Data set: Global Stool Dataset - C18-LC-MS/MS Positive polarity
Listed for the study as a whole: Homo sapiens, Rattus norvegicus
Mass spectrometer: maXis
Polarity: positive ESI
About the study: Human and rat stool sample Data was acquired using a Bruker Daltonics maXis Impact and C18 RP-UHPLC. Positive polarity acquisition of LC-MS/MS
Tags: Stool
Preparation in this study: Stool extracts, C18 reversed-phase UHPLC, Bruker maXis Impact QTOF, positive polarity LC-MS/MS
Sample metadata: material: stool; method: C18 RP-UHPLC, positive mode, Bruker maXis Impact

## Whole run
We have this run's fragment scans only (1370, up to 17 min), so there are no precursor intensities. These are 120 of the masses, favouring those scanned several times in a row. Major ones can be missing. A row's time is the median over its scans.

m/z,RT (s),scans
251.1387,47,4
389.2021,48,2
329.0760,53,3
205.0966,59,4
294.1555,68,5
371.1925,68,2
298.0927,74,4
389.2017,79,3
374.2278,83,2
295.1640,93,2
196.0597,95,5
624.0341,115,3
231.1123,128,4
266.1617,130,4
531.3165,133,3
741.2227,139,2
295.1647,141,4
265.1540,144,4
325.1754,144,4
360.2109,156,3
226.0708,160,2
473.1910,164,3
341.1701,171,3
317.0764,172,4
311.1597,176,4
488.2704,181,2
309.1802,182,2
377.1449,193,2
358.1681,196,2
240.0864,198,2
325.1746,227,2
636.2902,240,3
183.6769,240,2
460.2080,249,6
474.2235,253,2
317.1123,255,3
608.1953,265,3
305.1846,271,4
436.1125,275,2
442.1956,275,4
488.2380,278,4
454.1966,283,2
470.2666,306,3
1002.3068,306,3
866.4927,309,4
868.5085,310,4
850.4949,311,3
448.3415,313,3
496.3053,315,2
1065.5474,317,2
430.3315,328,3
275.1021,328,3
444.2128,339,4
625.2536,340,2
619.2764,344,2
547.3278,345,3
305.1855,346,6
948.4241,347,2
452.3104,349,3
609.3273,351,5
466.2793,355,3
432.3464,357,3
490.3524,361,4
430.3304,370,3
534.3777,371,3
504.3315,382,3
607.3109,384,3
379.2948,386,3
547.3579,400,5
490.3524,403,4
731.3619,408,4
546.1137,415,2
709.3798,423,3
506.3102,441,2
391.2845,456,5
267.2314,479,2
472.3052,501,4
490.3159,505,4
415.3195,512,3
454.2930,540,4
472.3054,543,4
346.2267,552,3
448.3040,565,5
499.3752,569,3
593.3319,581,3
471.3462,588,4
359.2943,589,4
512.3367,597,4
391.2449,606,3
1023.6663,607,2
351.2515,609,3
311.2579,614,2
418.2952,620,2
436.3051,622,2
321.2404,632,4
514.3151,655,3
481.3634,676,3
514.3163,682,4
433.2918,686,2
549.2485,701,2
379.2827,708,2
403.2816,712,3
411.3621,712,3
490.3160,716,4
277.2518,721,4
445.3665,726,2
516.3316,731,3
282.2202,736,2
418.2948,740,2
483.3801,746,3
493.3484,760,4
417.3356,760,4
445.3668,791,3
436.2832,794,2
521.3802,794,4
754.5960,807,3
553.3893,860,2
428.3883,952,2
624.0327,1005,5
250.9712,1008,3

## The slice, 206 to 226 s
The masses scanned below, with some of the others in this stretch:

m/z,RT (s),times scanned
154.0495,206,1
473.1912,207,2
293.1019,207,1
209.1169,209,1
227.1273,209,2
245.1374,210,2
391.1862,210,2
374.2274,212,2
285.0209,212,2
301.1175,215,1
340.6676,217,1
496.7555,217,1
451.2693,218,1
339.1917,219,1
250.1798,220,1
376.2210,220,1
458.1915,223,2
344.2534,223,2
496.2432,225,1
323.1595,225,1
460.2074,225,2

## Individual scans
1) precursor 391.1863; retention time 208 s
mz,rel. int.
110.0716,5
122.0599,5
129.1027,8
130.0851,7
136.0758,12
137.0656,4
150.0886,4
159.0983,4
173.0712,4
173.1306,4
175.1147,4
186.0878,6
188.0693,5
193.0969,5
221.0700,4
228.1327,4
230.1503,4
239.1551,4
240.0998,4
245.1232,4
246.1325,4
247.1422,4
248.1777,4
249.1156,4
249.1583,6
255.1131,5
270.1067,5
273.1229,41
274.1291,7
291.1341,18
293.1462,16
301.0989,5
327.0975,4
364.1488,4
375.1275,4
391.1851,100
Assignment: Small ions: 136.0758 C8H10NO+, 122.0599 C7H8NO+. Commonly read as 136.0758 (tyrosine immonium), though other structures fit. No formula scored well. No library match.

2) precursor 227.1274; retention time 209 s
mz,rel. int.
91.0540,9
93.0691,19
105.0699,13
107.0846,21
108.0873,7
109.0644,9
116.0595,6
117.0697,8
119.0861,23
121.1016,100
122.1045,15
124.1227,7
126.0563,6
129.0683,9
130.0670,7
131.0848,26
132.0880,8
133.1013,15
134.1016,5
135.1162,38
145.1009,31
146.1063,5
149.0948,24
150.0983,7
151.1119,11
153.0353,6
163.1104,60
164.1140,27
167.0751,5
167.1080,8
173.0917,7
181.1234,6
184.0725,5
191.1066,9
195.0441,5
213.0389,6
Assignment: C12H19O4+; most likely C12H18O4 as [M+H]+. No structure assigned.
Chance of each structure for C12H18O4 [M+H]+: 12-hydroxyjasmonic acid, O=C(O)CC1CCC(=O)C1CC=CCCO (0.16); 5-[4-(5-oxooxolan-2-yl)butyl]oxolan-2-one, O=C1CCC(CCCCC2CCC(=O)O2)O1 (0.10); 3-(2-oxo-1-oxaspiro[4.5]decan-4-yl)propanoic acid, O=C(O)CCC1CC(=O)OC12CCCCC2 (0.03); none of these (0.71)
Peak formulas, by exact mass: 91.0540 = C7H7+; 93.0691 = C7H9+; 105.0699 = C8H9+; 107.0846 = C8H11+; 109.0644 = C7H9O+; 117.0697 = C9H9+; 119.0861 = C9H11+; 121.1016 = C9H13+; 131.0848 = C10H11+; 133.1013 = C10H13+ loss of C2H6O4; 135.1162 = C10H15+ loss of C2H4O4; 145.1009 = C11H13+; 149.0948 = C10H13O+ loss of C2H6O3; 151.1119 = C10H15O+ loss of C2H4O3; 163.1104 = C11H15O+ loss of CH2O2 + H2O; 191.1066 = C12H15O2+ loss of 2 H2O

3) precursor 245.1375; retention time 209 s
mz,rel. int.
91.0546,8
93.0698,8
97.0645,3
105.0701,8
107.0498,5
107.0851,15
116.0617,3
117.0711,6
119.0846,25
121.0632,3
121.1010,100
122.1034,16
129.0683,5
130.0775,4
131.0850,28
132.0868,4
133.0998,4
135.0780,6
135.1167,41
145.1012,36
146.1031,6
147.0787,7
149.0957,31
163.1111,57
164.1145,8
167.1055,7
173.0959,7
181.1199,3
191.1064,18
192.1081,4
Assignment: C12H21O5+; most likely C12H20O5 as [M+H]+. No structure assigned.
Peak formulas, by exact mass: 91.0546 = C7H7+; 93.0698 = C7H9+; 105.0701 = C8H9+; 107.0498 = C7H7O+; 107.0851 = C8H11+; 119.0846 = C9H11+; 121.1010 = C9H13+; 131.0850 = C10H11+; 135.1167 = C10H15+; 145.1012 = C11H13+; 149.0957 = C10H13O+; 163.1111 = C11H15O+; 167.1055 = C10H15O2+ loss of C2H6O3; 173.0959 = C12H13O+; 191.1064 = C12H15O2+ loss of 3 H2O

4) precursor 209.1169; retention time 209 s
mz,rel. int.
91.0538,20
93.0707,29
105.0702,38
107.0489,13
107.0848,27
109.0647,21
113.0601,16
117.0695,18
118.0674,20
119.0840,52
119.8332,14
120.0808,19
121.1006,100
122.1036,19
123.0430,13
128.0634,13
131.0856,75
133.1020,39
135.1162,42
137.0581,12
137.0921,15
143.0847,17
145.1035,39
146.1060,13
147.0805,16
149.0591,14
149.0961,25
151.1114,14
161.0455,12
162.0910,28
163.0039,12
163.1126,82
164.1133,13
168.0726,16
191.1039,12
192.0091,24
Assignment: Mass differences fit C2H4O2 to 149.0961, C2H2O3 to 135.1162. Small ions: 151.1114 C10H15O+, 149.0961 C10H13O+, 143.0847 C11H11+, 135.1162 C10H15+, 131.0856 C10H11+, 121.1006 C9H13+, 117.0695 C9H9+, 113.0601 C6H9O2+, 109.0647 C7H9O+, 107.0848 C8H11+, 107.0489 C7H7O+, 105.0702 C8H9+, 91.0538 C7H7+. Commonly read as 91.0538 (benzyl or tropylium), though other structures fit. No formula scored well. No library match.

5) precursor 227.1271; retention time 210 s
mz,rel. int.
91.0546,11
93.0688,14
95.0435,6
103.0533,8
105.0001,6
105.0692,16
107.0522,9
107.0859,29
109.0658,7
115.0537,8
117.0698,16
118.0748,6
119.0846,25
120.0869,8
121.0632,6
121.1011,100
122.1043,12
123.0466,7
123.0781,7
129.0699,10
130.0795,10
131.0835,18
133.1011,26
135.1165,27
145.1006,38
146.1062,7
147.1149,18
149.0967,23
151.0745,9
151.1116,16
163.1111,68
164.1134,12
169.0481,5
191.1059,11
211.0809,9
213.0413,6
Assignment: Elutes with scan 3, and together they fit one molecule, C12H20O5, as [M+H]+ there and [M+H-H2O]+ here. So this ion is probably C12H19O4+.
Chance of each structure for C12H18O4 [M+H]+: 12-hydroxyjasmonic acid, O=C(O)CC1CCC(=O)C1CC=CCCO (0.15); 5-[4-(5-oxooxolan-2-yl)butyl]oxolan-2-one, O=C1CCC(CCCCC2CCC(=O)O2)O1 (0.10); 3-(2-oxo-1-oxaspiro[4.5]decan-4-yl)propanoic acid, O=C(O)CCC1CC(=O)OC12CCCCC2 (0.03); none of these (0.72)
Peak formulas, by exact mass: 91.0546 = C7H7+; 93.0688 = C7H9+; 103.0533 = C8H7+; 105.0692 = C8H9+; 107.0859 = C8H11+; 115.0537 = C9H7+; 117.0698 = C9H9+; 119.0846 = C9H11+; 121.1011 = C9H13+; 129.0699 = C10H9+; 133.1011 = C10H13+ loss of C2H6O4; 135.1165 = C10H15+ loss of C2H4O4; 145.1006 = C11H13+; 151.0745 = C9H11O2+ loss of C3H8O2; 151.1116 = C10H15O+ loss of C2H4O3; 163.1111 = C11H15O+ loss of CH2O2 + H2O; 169.0481 = C8H9O4+ loss of C4H10; 191.1059 = C12H15O2+ loss of 2 H2O

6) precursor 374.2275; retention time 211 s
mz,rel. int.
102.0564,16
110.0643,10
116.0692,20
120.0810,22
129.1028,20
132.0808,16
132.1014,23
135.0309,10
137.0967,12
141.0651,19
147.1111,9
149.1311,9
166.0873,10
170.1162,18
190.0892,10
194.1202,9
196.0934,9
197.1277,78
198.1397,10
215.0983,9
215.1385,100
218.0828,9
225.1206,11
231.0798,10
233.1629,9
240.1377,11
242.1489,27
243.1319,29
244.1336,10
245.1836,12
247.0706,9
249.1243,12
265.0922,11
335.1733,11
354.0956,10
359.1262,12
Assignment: Tentative composition C17H32N3O6+.
Chance of each structure for C17H31N3O6 [M+H]+: CC(C)CC(NC(=O)C(CC(C)C)NC(=O)CCC(N)C(=O)O)C(=O)O (0.08); Glu-Ile-Leu, CCC(C)C(NC(=O)C(N)CCC(=O)O)C(=O)NC(CC(C)C)C(=O)O (0.08); Glu-Leu-Leu, CC(C)CC(NC(=O)C(CC(C)C)NC(=O)C(N)CCC(=O)O)C(=O)O (0.06); Glu-Leu-Ile, CCC(C)C(NC(=O)C(CC(C)C)NC(=O)C(N)CCC(=O)O)C(=O)O (0.05); none of these (0.73)
Peak formulas, by exact mass: 120.0810 = C8H10N+; 129.1028 = C6H13N2O+; 132.0808 = C9H10N+; 132.1014 = C6H14NO2+; 141.0651 = C6H9N2O2+; 149.1311 = C11H17+; 170.1162 = C9H16NO2+; 197.1277 = C10H17N2O2+; 215.1385 = C10H19N2O3+; 233.1629 = C14H21N2O+; 240.1377 = C16H18NO+; 242.1489 = C11H20N3O3+; 243.1319 = C11H19N2O4+

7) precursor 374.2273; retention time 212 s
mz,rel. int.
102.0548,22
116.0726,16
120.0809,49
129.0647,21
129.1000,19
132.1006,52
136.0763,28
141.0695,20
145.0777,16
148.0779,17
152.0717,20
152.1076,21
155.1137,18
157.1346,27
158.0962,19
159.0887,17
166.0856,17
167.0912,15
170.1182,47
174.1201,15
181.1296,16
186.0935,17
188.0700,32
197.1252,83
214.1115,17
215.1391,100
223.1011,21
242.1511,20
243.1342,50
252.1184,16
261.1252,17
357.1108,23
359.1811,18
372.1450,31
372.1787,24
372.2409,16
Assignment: Tentative composition C17H32N3O6+.

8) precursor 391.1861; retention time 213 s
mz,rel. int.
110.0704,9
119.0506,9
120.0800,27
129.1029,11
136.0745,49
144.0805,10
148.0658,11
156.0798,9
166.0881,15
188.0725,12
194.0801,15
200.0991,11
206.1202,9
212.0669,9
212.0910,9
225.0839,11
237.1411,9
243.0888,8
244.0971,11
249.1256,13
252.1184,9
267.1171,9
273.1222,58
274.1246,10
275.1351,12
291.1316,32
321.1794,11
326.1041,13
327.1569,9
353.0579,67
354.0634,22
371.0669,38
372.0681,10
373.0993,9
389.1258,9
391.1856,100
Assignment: Small ions: 156.0798 C11H10N+, 144.0805 C10H10N+, 120.0800 C8H10N+, 110.0704 C5H8N3+. Commonly read as 120.0800 (phenylalanine immonium), though other structures fit. No formula scored well. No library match.

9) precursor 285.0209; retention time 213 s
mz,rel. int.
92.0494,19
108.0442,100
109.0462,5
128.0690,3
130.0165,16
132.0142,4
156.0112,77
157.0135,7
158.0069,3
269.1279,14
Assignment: Likely Sulfachloropyridazine, Nc1ccc(S(=O)(=O)Nc2ccc(Cl)nn2)cc1 (C10H9ClN4O2S, [M+H]+).
Chance of each structure for C10H9ClN4O2S [M+H]+: Sulfachloropyridazine, Nc1ccc(S(=O)(=O)Nc2ccc(Cl)nn2)cc1 (0.88); Sulfaclozine, Nc1ccc(S(=O)(=O)Nc2cncc(Cl)n2)cc1 (0.04); none of these (0.08)
Peak formulas, by exact mass: 92.0494 = C6H6N+ from *c1ccc(N)cc1; 108.0442 = C6H6NO+; 130.0165 = C4H5ClN3+ from *Nc1ccc(Cl)nn1; 156.0112 = C6H6NO2S+ from *S(=O)(=O)c1ccc(N)cc1

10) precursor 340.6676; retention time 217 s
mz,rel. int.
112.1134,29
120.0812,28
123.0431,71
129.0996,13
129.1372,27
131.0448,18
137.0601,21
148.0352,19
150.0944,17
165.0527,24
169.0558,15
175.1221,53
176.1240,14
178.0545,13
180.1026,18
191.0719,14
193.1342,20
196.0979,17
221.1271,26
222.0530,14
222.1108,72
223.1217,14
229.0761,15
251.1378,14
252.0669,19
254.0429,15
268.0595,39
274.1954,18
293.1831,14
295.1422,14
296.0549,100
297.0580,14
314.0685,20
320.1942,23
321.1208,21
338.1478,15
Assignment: Small ions: 120.0812 C8H10N+. Commonly read as 120.0812 (phenylalanine immonium), though other structures fit. No formula scored well. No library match.

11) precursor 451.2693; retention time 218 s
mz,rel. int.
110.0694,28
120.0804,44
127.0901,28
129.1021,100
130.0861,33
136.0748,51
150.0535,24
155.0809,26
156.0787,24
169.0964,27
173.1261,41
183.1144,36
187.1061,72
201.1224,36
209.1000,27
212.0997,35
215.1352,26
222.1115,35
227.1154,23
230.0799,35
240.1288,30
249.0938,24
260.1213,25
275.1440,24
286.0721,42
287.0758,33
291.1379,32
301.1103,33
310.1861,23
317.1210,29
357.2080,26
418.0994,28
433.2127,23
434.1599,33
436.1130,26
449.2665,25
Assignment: Small ions: 130.0861 C6H12NO2+, 129.1021 C6H13N2O+, 120.0804 C8H10N+. Commonly read as 120.0804 (phenylalanine immonium), though other structures fit. No formula scored well. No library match.

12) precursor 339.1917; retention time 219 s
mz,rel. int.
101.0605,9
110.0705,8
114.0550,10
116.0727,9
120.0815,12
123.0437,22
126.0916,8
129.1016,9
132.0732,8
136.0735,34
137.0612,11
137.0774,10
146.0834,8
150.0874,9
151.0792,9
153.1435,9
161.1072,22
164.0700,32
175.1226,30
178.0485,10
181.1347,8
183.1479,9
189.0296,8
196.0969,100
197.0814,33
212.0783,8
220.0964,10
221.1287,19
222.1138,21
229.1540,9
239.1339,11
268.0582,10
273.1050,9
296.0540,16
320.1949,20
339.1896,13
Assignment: Small ions: 161.1072 C10H13N2+, 126.0916 C7H12NO+, 123.0437 C7H7O2+, 114.0550 C5H8NO2+, 110.0705 C5H8N3+. No formula scored well. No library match.

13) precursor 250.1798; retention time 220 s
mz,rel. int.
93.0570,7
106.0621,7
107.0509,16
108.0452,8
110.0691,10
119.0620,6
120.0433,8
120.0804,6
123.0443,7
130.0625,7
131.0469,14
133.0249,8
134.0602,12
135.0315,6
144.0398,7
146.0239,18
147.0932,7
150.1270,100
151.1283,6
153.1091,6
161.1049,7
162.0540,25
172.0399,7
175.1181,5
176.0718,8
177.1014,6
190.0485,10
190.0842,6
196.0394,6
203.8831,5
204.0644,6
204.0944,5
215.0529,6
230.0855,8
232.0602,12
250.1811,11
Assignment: C15H24NO2+; most likely C15H23NO2 as [M+H]+. No structure assigned.
Peak formulas, by exact mass: 120.0433 = C7H6NO+; 120.0804 = C8H10N+; 123.0443 = C7H7O2+; 134.0602 = C8H8NO+; 150.1270 = C10H16N+; 250.1811 = C15H24NO2+ (precursor)

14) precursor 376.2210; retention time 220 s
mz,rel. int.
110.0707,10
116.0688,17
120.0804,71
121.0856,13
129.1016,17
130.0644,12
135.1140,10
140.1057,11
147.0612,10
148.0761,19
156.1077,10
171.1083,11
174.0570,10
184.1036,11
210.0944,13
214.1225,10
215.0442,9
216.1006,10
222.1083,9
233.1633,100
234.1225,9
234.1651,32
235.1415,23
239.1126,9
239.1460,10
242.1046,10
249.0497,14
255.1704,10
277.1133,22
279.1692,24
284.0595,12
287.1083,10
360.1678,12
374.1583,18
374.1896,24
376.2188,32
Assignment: Small ions: 130.0644 C9H8N+, 120.0804 C8H10N+, 110.0707 C5H8N3+. Commonly read as 120.0804 (phenylalanine immonium), though other structures fit. No formula scored well. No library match.

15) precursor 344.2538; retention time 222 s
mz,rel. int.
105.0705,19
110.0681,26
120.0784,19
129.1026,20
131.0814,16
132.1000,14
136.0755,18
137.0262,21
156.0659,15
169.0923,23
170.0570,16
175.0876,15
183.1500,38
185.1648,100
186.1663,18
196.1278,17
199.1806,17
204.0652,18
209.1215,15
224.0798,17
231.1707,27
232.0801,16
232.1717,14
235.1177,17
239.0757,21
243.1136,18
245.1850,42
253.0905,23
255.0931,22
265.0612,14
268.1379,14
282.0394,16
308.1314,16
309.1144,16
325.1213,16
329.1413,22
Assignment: Tentative composition C17H34N3O4+. This scan alone may not settle the call.

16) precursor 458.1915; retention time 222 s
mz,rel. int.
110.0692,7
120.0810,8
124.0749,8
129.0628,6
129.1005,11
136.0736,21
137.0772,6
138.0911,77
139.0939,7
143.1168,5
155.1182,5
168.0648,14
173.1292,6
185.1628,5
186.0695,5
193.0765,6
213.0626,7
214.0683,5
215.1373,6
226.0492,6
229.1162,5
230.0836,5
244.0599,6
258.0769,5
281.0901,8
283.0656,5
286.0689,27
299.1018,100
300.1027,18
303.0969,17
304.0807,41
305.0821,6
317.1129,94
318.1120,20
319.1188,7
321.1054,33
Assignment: Tentative composition C23H28N3O7+.
Peak formulas, by exact mass: 120.0810 = C8H10N+; 124.0749 = C7H10NO+; 138.0911 = C8H12NO+; 143.1168 = C7H15N2O+; 155.1182 = C8H15N2O+; 168.0648 = C8H10NO3+; 215.1373 = C10H19N2O3+; 226.0492 = C13H8NO3+; 244.0599 = C13H10NO4+; 281.0901 = C16H13N2O3+; 286.0689 = C15H12NO5+; 299.1018 = C16H15N2O4+; 303.0969 = C15H15N2O5+; 304.0807 = C15H14NO6+; 317.1129 = C16H17N2O5+; 318.1120 = C20H16NO3+; 321.1054 = C15H17N2O6+

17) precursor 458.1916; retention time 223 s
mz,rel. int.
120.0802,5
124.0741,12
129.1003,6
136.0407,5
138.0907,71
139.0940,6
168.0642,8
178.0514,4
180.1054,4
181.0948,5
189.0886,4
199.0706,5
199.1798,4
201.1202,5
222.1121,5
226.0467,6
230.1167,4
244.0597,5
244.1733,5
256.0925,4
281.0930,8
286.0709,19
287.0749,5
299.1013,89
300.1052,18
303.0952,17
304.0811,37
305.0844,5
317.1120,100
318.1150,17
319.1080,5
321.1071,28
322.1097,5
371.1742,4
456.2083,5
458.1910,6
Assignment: Tentative composition C23H28N3O7+.
Peak formulas, by exact mass: 120.0802 = C8H10N+; 138.0907 = C8H12NO+; 168.0642 = C8H10NO3+; 199.0706 = C8H11N2O4+; 222.1121 = C12H16NO3+; 244.0597 = C13H10NO4+; 286.0709 = C15H12NO5+; 299.1013 = C16H15N2O4+; 303.0952 = C15H15N2O5+; 304.0811 = C15H14NO6+; 317.1120 = C16H17N2O5+; 321.1071 = C15H17N2O6+; 458.1910 = C23H28N3O7+ (precursor)

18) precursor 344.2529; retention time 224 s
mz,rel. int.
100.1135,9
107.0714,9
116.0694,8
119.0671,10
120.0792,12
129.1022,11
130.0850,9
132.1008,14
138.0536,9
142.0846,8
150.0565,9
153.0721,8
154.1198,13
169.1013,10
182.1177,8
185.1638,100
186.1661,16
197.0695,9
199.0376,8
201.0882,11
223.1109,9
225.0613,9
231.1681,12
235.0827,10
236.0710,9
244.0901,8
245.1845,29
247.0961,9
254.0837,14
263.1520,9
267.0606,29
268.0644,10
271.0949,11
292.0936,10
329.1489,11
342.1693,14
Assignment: Tentative composition C17H34N3O4+. This scan alone may not settle the call.
Chance of each structure for C17H33N3O4 [M+H]+: Val-Ile-Ile, CCC(C)C(NC(=O)C(NC(=O)C(N)C(C)C)C(C)CC)C(=O)O (0.14); Val-Ile-Leu, CCC(C)C(NC(=O)C(N)C(C)C)C(=O)NC(CC(C)C)C(=O)O (0.09); Val-Leu-Ile, CCC(C)C(NC(=O)C(CC(C)C)NC(=O)C(N)C(C)C)C(=O)O (0.04); Ile-Val-Leu, CCC(C)C(N)C(=O)NC(C(=O)NC(CC(C)C)C(=O)O)C(C)C (0.04); Leu-Val-Ile, CCC(C)C(NC(=O)C(NC(=O)C(N)CC(C)C)C(C)C)C(=O)O (0.03); none of these (0.66)
Peak formulas, by exact mass: 116.0694 = C5H10NO2+; 129.1022 = C6H13N2O+; 130.0850 = C6H12NO2+; 132.1008 = C6H14NO2+; 138.0536 = C7H8NO2+; 169.1013 = C13H13+; 182.1177 = C10H16NO2+; 185.1638 = C10H21N2O+; 245.1845 = C12H25N2O3+ loss of C5H9NO

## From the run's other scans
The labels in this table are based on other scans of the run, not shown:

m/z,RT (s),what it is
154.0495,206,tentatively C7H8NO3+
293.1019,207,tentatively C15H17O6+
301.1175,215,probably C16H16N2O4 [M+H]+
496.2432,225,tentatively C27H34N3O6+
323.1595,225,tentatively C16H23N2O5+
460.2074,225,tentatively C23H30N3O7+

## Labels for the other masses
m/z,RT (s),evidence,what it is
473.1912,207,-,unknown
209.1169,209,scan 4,unknown
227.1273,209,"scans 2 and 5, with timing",probably [M+H-H2O]+ of the molecule that gives 245.1374 (C12H20O5)
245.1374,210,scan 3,probably C12H20O5 [M+H]+
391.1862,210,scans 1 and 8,unknown
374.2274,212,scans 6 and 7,tentatively C17H32N3O6+
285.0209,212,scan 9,"likely Sulfachloropyridazine, C10H9ClN4O2S [M+H]+, often an added standard"
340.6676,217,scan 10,unknown
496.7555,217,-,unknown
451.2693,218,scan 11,unknown
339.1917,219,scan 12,unknown
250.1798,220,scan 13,probably C15H23NO2 [M+H]+
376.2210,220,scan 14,unknown
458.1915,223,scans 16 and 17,tentatively C23H28N3O7+
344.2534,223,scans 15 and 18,tentatively C17H34N3O4+

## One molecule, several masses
- At 210 s, 2 masses probably come from one molecule, C12H20O5: 245.1374 [M+H]+ and 227.1273 [M+H-H2O]+.